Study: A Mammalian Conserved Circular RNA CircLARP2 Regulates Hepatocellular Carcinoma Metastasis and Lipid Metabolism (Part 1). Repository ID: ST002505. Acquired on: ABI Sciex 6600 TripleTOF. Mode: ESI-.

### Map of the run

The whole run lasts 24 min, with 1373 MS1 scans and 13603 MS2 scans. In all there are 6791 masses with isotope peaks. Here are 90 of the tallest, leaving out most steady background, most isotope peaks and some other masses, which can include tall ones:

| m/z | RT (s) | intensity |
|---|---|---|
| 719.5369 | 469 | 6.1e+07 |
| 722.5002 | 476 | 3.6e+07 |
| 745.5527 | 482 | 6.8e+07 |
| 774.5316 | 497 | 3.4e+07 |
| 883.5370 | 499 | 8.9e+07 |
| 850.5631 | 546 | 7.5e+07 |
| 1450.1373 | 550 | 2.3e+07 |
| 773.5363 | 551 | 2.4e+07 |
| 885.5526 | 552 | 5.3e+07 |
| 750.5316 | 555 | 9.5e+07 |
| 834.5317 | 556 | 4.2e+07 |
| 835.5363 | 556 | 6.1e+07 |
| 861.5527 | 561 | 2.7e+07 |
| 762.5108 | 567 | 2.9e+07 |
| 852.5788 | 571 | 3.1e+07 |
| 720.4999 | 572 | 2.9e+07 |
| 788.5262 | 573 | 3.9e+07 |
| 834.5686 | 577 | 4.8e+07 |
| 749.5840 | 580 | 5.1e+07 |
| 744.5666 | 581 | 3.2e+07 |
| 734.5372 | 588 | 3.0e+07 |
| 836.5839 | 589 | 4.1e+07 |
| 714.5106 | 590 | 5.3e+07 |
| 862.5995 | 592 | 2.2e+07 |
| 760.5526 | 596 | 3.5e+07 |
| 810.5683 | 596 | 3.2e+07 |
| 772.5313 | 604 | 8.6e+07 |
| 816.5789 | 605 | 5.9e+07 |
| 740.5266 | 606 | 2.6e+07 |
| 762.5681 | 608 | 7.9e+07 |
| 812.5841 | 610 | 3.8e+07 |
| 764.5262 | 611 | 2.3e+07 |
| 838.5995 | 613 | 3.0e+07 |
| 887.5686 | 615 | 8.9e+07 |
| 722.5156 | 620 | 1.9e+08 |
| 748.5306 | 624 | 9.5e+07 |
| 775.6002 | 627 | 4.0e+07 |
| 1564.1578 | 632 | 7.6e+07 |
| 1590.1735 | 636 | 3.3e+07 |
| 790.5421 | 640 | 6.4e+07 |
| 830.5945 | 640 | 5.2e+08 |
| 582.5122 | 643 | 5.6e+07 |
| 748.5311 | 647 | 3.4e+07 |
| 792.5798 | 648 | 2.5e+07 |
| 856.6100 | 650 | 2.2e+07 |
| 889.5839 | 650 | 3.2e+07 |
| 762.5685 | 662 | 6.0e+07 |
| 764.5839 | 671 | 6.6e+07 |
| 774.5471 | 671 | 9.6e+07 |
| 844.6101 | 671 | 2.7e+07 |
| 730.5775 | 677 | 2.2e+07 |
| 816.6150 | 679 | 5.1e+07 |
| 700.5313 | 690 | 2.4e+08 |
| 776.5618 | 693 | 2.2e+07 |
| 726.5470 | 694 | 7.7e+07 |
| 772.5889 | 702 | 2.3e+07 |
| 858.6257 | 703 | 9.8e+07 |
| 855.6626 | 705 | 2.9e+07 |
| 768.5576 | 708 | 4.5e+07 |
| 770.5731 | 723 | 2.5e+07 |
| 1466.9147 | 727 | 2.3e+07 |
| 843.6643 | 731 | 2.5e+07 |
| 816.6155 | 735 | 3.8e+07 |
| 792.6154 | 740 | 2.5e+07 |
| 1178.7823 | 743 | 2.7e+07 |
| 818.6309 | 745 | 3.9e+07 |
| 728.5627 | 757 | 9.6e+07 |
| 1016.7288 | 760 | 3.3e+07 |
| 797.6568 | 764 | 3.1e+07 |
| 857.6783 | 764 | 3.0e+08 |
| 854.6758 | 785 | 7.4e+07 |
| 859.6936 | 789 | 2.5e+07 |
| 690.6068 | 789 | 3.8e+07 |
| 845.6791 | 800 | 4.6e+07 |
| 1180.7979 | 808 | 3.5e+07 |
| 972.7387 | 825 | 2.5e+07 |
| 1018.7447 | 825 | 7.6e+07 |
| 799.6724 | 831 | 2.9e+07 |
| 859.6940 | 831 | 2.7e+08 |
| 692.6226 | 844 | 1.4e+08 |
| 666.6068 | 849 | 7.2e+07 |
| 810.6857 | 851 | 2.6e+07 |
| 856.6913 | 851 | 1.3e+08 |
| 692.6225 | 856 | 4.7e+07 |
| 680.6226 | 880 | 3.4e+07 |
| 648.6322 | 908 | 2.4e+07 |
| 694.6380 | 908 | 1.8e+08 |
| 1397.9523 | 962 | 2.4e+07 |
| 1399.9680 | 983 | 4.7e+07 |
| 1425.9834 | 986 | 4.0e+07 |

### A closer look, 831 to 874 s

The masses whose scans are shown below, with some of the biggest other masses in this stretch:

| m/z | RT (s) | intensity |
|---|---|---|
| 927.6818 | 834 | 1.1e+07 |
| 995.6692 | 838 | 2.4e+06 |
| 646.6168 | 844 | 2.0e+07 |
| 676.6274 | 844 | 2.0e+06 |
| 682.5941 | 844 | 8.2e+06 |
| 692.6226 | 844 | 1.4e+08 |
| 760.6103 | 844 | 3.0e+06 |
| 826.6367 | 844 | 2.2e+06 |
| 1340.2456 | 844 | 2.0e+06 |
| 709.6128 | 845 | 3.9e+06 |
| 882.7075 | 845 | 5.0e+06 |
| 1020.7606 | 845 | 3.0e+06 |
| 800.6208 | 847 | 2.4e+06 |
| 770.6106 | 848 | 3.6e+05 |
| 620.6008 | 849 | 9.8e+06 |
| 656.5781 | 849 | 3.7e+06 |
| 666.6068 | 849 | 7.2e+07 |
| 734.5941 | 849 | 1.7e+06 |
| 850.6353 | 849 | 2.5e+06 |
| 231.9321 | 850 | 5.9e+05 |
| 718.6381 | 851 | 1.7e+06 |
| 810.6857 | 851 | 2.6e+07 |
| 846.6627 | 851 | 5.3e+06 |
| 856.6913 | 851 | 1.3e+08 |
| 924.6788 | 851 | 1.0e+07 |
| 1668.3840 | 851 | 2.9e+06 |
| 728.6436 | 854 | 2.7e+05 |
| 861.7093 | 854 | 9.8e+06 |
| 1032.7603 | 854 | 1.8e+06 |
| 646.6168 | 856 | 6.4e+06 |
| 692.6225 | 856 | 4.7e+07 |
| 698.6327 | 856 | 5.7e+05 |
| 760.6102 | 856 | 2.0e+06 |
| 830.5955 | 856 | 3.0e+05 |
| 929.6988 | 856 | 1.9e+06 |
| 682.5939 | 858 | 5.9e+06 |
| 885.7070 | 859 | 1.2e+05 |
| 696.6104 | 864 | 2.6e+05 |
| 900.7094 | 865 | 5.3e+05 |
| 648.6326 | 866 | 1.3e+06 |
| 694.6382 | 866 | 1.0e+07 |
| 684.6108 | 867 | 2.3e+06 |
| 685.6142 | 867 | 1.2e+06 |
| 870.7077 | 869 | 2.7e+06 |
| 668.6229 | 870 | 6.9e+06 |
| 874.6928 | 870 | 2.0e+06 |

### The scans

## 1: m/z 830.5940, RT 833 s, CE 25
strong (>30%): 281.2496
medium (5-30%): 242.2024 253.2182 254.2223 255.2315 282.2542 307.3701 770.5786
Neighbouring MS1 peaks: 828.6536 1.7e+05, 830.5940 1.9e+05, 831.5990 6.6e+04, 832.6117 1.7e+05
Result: Ion C45H85NO10P-, likely [M+HCOO]- of C44H84NO8P; structure open. Estimated probability 0.93.
Peak formulas, by exact mass:
- 281.2496 = C18H33O2-
- 253.2182 = C16H29O2-

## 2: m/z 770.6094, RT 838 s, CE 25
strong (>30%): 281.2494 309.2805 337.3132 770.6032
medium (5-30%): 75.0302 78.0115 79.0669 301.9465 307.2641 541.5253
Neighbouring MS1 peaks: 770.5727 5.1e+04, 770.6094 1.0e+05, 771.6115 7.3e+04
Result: Ion C44H85NO7P-, likely [M-H]- of C44H86NO7P; structure open. Estimated probability 0.85.
Peak formulas, by exact mass:
- 770.6032 = precursor
- 309.2805 = C20H37O2-
- 307.2641 = C20H35O2-
- 281.2494 = C18H33O2-

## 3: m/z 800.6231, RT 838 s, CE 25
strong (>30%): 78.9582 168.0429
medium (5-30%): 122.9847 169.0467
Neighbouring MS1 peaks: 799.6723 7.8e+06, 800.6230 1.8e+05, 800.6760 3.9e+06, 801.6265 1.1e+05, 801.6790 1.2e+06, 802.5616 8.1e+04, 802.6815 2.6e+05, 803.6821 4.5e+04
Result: Tentative composition C45H87NO8P-. This scan alone may not settle the call. Estimated probability 0.85. The spectrum may be mixed.
Peak formulas, by exact mass:
- 168.0429 = C4H11NO4P-
- 122.9847 = C2H4O4P-

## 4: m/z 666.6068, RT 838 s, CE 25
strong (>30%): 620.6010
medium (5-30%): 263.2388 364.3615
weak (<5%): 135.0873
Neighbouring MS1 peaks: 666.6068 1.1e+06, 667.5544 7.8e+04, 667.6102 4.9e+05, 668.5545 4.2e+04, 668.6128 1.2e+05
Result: Composition C41H80NO5-; not identified further. Estimated probability 1.00.
Peak formulas, by exact mass:
- 620.6010 = C40H78NO3- (loss of CH2O2)
- 263.2388 = C18H31O-

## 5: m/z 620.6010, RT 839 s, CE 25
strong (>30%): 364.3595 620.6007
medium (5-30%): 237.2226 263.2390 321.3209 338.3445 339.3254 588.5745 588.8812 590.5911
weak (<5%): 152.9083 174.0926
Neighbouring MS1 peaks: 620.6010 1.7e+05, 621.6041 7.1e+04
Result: Elutes with scan 4, and the two masses fit one molecule, C40H79NO3, as [M+HCOO]- there and [M-H]- here. The ion is then C40H78NO3-.
Peak formulas, by exact mass:
- 620.6007 = precursor
- 590.5911 = C39H76NO2- (loss of CH2O)
- 588.5745 = C39H74NO2- (loss of CH4O)
- 364.3595 = C24H46NO-
- 338.3445 = C22H44NO-
- 263.2390 = C18H31O-
- 237.2226 = C16H29O-

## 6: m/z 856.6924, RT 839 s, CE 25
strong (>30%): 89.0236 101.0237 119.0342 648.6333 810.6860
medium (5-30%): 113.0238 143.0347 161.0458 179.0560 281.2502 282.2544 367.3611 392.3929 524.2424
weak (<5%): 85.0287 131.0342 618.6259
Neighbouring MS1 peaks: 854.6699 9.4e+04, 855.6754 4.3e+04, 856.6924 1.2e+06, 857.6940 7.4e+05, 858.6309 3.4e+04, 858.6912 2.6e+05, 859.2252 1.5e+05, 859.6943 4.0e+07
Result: Composition C49H94NO10-; not identified further. Estimated probability 0.99.
Peak formulas, by exact mass:
- 810.6860 = C48H92NO8- (loss of CH2O2)
- 648.6333 = C42H82NO3-
- 281.2502 = C18H33O2-
- 179.0560 = C6H11O6-
- 161.0458 = C6H9O5-
- 143.0347 = C6H7O4-
- 113.0238 = C5H5O3-

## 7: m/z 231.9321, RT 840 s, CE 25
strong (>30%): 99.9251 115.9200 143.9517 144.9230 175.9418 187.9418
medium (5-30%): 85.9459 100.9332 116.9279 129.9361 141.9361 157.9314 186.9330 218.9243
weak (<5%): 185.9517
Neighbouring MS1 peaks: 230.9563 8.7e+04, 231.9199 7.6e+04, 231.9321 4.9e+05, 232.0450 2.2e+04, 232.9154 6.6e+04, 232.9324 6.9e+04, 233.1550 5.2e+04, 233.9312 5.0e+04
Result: Reads as inorganic or metal-containing ion. Estimated probability 0.80.

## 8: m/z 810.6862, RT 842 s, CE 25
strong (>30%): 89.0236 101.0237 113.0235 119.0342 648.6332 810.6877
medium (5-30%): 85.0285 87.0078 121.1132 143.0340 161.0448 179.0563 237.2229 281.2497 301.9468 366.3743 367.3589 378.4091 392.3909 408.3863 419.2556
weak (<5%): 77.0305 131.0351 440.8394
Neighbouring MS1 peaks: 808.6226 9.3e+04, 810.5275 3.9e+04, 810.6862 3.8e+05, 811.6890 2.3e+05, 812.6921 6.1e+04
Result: Appears at about the same time as scan 6, and together they fit one molecule, C48H93NO8, as [M+HCOO]- there and [M-H]- here. [M-H]- of HexCer 42:1;O2, C48H93NO8. Estimated probability 0.93.
Peak formulas, by exact mass:
- 810.6877 = precursor
- 648.6332 = C42H82NO3-
- 408.3863 = C26H50NO2-
- 392.3909 = C26H50NO-
- 367.3589 = C24H47O2-
- 366.3743 = C24H48NO-
- 281.2497 = C18H33O2-
- 237.2229 = C16H29O-
- 179.0563 = C6H11O6-
- 131.0351 = C5H7O4-
- 101.0237 = C4H5O3-

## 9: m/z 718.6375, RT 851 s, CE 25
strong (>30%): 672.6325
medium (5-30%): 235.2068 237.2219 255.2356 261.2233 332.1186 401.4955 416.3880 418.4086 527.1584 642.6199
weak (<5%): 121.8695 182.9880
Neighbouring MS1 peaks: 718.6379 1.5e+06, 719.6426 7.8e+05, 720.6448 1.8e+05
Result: Composition C45H84NO5-; not identified further. Estimated probability 0.99.
Peak formulas, by exact mass:
- 672.6325 = C44H82NO3- (loss of CH2O2)
- 642.6199 = C43H80NO2- (loss of C2H4O3)
- 261.2233 = C18H29O-
- 235.2068 = C16H27O-

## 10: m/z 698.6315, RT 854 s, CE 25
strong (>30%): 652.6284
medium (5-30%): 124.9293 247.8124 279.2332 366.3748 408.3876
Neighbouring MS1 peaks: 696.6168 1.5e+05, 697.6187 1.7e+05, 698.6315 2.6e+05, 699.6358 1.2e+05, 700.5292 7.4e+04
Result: Composition C42H84NO6-; not identified further. Estimated probability 0.95.
Peak formulas, by exact mass:
- 652.6284 = C41H82NO4- (loss of CH2O2)
- 366.3748 = C24H48NO-
- 279.2332 = C18H31O2-

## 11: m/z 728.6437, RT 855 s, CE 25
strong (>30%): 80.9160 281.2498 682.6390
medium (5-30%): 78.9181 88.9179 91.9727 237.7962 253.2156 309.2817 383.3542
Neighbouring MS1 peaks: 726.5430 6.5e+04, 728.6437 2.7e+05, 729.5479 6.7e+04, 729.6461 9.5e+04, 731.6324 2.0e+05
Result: Composition C43H86NO7-; not identified further. Estimated probability 0.99.
Peak formulas, by exact mass:
- 682.6390 = C42H84NO5- (loss of CH2O2)
- 383.3542 = C24H47O3-
- 309.2817 = C20H37O2-
- 281.2498 = C18H33O2-

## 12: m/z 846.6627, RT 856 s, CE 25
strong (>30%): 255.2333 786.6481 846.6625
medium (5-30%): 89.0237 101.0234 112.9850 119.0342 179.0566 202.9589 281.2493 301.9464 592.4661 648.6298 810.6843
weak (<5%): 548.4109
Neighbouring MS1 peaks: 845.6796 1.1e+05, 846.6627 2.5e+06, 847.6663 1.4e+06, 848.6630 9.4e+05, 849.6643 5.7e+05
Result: This mass peaks at the same time as that of scan 8, and together they fit one molecule, C48H93NO8, as [M-H]- there and [M+Cl]- here. Likely the lipid HexCer 42:1;O2 (C48H93NO8, [M+Cl]-). This ion alone may not settle the call. Estimated probability 0.88.
Peak formulas, by exact mass:
- 846.6625 = precursor
- 810.6843 = C48H92NO8- (loss of HCl)
- 548.4109 = C30H59ClNO5-
- 281.2493 = C18H33O2-
- 255.2333 = C16H31O2-
- 179.0566 = C6H11O6-
- 89.0237 = C3H5O3-

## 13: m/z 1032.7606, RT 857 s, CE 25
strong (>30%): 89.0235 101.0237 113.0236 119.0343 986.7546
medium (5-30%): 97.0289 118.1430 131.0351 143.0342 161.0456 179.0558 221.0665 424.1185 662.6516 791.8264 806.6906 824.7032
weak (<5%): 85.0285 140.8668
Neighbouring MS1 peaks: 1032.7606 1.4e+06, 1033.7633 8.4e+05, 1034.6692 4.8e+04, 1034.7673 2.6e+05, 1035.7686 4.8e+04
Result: Composition C56H106NO15-; not identified further.

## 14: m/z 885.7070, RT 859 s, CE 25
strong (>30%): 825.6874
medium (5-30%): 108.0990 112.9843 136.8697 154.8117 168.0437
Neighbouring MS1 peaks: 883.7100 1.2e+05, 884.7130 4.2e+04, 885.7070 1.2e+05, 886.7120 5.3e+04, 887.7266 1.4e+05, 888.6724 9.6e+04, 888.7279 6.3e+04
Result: SM 44:2;O2, C49H97N2O6P, [M+HCOO]-; sphingomyelin by its class-specific fragments. Only the total of carbons and double bonds is known.
Peak formulas, by exact mass:
- 825.6874 = C48H94N2O6P- (loss of C2H4O2)
- 168.0437 = C4H11NO4P-

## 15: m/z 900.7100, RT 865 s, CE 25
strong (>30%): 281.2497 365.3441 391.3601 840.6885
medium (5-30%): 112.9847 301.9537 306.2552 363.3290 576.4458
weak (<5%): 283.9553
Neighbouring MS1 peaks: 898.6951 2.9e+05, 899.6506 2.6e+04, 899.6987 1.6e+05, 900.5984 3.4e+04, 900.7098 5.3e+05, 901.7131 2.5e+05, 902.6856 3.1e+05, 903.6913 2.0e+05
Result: [M+HCOO]- of PC O-42:2, C50H98NO7P. Estimated probability 0.97.
Peak formulas, by exact mass:
- 840.6885 = C49H95NO7P- (loss of C2H4O2)
- 391.3601 = C26H47O2-
- 365.3441 = C24H45O2-
- 281.2497 = C18H33O2-

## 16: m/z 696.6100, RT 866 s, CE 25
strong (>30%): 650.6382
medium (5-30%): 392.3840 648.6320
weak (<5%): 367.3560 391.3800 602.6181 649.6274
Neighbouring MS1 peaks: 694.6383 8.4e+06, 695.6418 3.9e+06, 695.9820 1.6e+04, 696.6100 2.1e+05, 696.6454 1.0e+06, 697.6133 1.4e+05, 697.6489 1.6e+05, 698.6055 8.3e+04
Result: Tentative composition C43H83ClNO3-. This ion alone may not settle the call. Much of the strong signal is not assigned to this ion. The spectrum may be mixed.

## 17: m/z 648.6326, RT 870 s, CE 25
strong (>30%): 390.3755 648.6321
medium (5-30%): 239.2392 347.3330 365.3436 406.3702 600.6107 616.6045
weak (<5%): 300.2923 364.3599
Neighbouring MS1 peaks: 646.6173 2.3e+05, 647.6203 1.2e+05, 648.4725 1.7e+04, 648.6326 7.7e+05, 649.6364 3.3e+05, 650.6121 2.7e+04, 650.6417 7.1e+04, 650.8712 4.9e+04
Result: Composition C42H82NO3-; not identified further. Estimated probability 1.00. Class: Sphingolipids.
Peak formulas, by exact mass:
- 648.6321 = precursor
- 616.6045 = C41H78NO2- (loss of CH4O)
- 600.6107 = C41H78NO- (loss of CH4O2)
- 406.3702 = C26H48NO2-
- 390.3755 = C26H48NO-
- 365.3436 = C24H45O2-
- 364.3599 = C24H46NO-
- 347.3330 = C24H43O-
- 300.2923 = C18H38NO2-
- 239.2392 = C16H31O-

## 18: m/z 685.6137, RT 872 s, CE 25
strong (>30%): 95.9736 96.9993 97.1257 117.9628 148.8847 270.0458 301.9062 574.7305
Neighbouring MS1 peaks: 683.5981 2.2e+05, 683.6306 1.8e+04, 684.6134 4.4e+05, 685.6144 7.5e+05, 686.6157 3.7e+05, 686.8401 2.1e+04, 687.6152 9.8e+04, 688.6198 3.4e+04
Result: Reads as inorganic or metal-containing ion. Estimated probability 0.65.

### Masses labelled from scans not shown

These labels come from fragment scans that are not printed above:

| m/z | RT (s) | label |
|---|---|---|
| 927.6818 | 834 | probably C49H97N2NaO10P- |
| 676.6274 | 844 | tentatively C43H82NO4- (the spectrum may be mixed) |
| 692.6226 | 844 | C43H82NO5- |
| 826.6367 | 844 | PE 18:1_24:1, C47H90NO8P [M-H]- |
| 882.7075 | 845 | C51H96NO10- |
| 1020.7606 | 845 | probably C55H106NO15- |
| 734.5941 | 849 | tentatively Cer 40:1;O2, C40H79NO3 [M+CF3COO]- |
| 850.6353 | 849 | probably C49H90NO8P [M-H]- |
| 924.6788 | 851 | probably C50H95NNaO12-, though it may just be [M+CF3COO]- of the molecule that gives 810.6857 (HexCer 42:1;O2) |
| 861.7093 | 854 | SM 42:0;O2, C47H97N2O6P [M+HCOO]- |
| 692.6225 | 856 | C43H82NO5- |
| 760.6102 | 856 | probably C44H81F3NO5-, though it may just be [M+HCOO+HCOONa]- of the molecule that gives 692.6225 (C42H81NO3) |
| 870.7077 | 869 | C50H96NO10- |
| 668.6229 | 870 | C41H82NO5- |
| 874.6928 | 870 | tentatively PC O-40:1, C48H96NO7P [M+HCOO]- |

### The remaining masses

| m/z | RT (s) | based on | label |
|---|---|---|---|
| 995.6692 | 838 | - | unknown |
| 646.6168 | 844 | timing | probably [M-H]- of the molecule that gives 692.6226 (C42H81NO3) |
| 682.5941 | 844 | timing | probably [M+Cl]- of the molecule that gives 692.6226 (C42H81NO3) |
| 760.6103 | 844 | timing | probably [M+HCOO+HCOONa]- of the molecule that gives 692.6226 (C42H81NO3) |
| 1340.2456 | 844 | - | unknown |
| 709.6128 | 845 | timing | probably [M+NO3]- of the molecule that gives 692.6226 (C42H81NO3) |
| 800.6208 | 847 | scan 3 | tentatively C45H87NO8P- (the spectrum may be mixed) |
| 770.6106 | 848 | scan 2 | probably C44H86NO7P [M-H]- |
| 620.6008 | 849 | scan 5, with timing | probably [M-H]- of the molecule that gives 734.5941 (tentatively Cer 40:1;O2) |
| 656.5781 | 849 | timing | probably [M+Cl]- of the molecule that gives 734.5941 (tentatively Cer 40:1;O2) |
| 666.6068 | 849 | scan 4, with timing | probably [M+HCOO]- of the molecule that gives 734.5941 (tentatively Cer 40:1;O2) |
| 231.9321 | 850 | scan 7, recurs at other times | probably an inorganic or metal-containing ion (perhaps background, or a peak's tail) |
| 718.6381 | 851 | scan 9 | C45H84NO5- |
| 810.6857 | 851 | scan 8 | HexCer 42:1;O2, C48H93NO8 [M-H]- |
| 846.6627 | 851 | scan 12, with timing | probably [M+Cl]- of the molecule that gives 810.6857 (HexCer 42:1;O2) |
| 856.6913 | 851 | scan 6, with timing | probably [M+HCOO]- of the molecule that gives 810.6857 (HexCer 42:1;O2) |
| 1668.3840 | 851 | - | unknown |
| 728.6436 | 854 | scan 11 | C43H86NO7- |
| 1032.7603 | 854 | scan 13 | probably C56H106NO15- |
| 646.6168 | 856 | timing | probably [M-H]- of the molecule that gives 692.6225 (C42H81NO3) |
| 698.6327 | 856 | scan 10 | C42H84NO6- |
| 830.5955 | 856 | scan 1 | probably C44H84NO8P [M+HCOO]- |
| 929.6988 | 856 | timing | probably [M+HCOO+HCOONa]- of the molecule that gives 861.7093 (SM 42:0;O2) |
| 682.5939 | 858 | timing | probably [M+Cl]- of the molecule that gives 692.6225 (C42H81NO3) |
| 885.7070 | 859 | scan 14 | SM 44:2;O2, C49H97N2O6P [M+HCOO]- |
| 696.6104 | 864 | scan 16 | tentatively C43H83ClNO3- (the spectrum may be mixed) |
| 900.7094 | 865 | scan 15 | PC O-42:2, C50H98NO7P [M+HCOO]- |
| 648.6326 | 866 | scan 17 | C42H82NO3-, which with 694.6382 and 684.6108 fits [M-H]- of C42H83NO3 |
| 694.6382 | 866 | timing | probably [M+HCOO]- of the molecule that gives 648.6326 (C42H83NO3) |
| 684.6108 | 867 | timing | probably [M+Cl]- of the molecule that gives 648.6326 (C42H83NO3) |
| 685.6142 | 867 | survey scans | probably an isotope peak of 684.6108 |

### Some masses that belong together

- At 844 s, 5 masses probably come from one molecule, C42H81NO3: 692.6226 [M+HCOO]-, 646.6168 [M-H]-, 682.5941 [M+Cl]-, 709.6128 [M+NO3]- and 760.6103 [M+HCOO+HCOONa]-.
- At 849 s, 4 masses probably come from one molecule, tentatively Cer 40:1;O2 (C40H79NO3): 734.5941 [M+CF3COO]-, 620.6008 [M-H]-, 666.6068 [M+HCOO]- and 656.5781 [M+Cl]-.
- At 851 s, 3 masses probably come from one molecule, HexCer 42:1;O2 (C48H93NO8): 810.6857 [M-H]-, 856.6913 [M+HCOO]- and 846.6627 [M+Cl]-.
- At 854 s, 2 masses probably come from one molecule, SM 42:0;O2 (C47H97N2O6P): 861.7093 [M+HCOO]- and 929.6988 [M+HCOO+HCOONa]-.
- At 856 s, 3 masses probably come from one molecule, C42H81NO3: 692.6225 [M+HCOO]-, 646.6168 [M-H]- and 682.5939 [M+Cl]-.
- At 866 s, 3 masses probably come from one molecule, C42H83NO3: 648.6326 [M-H]-, 694.6382 [M+HCOO]- and 684.6108 [M+Cl]-.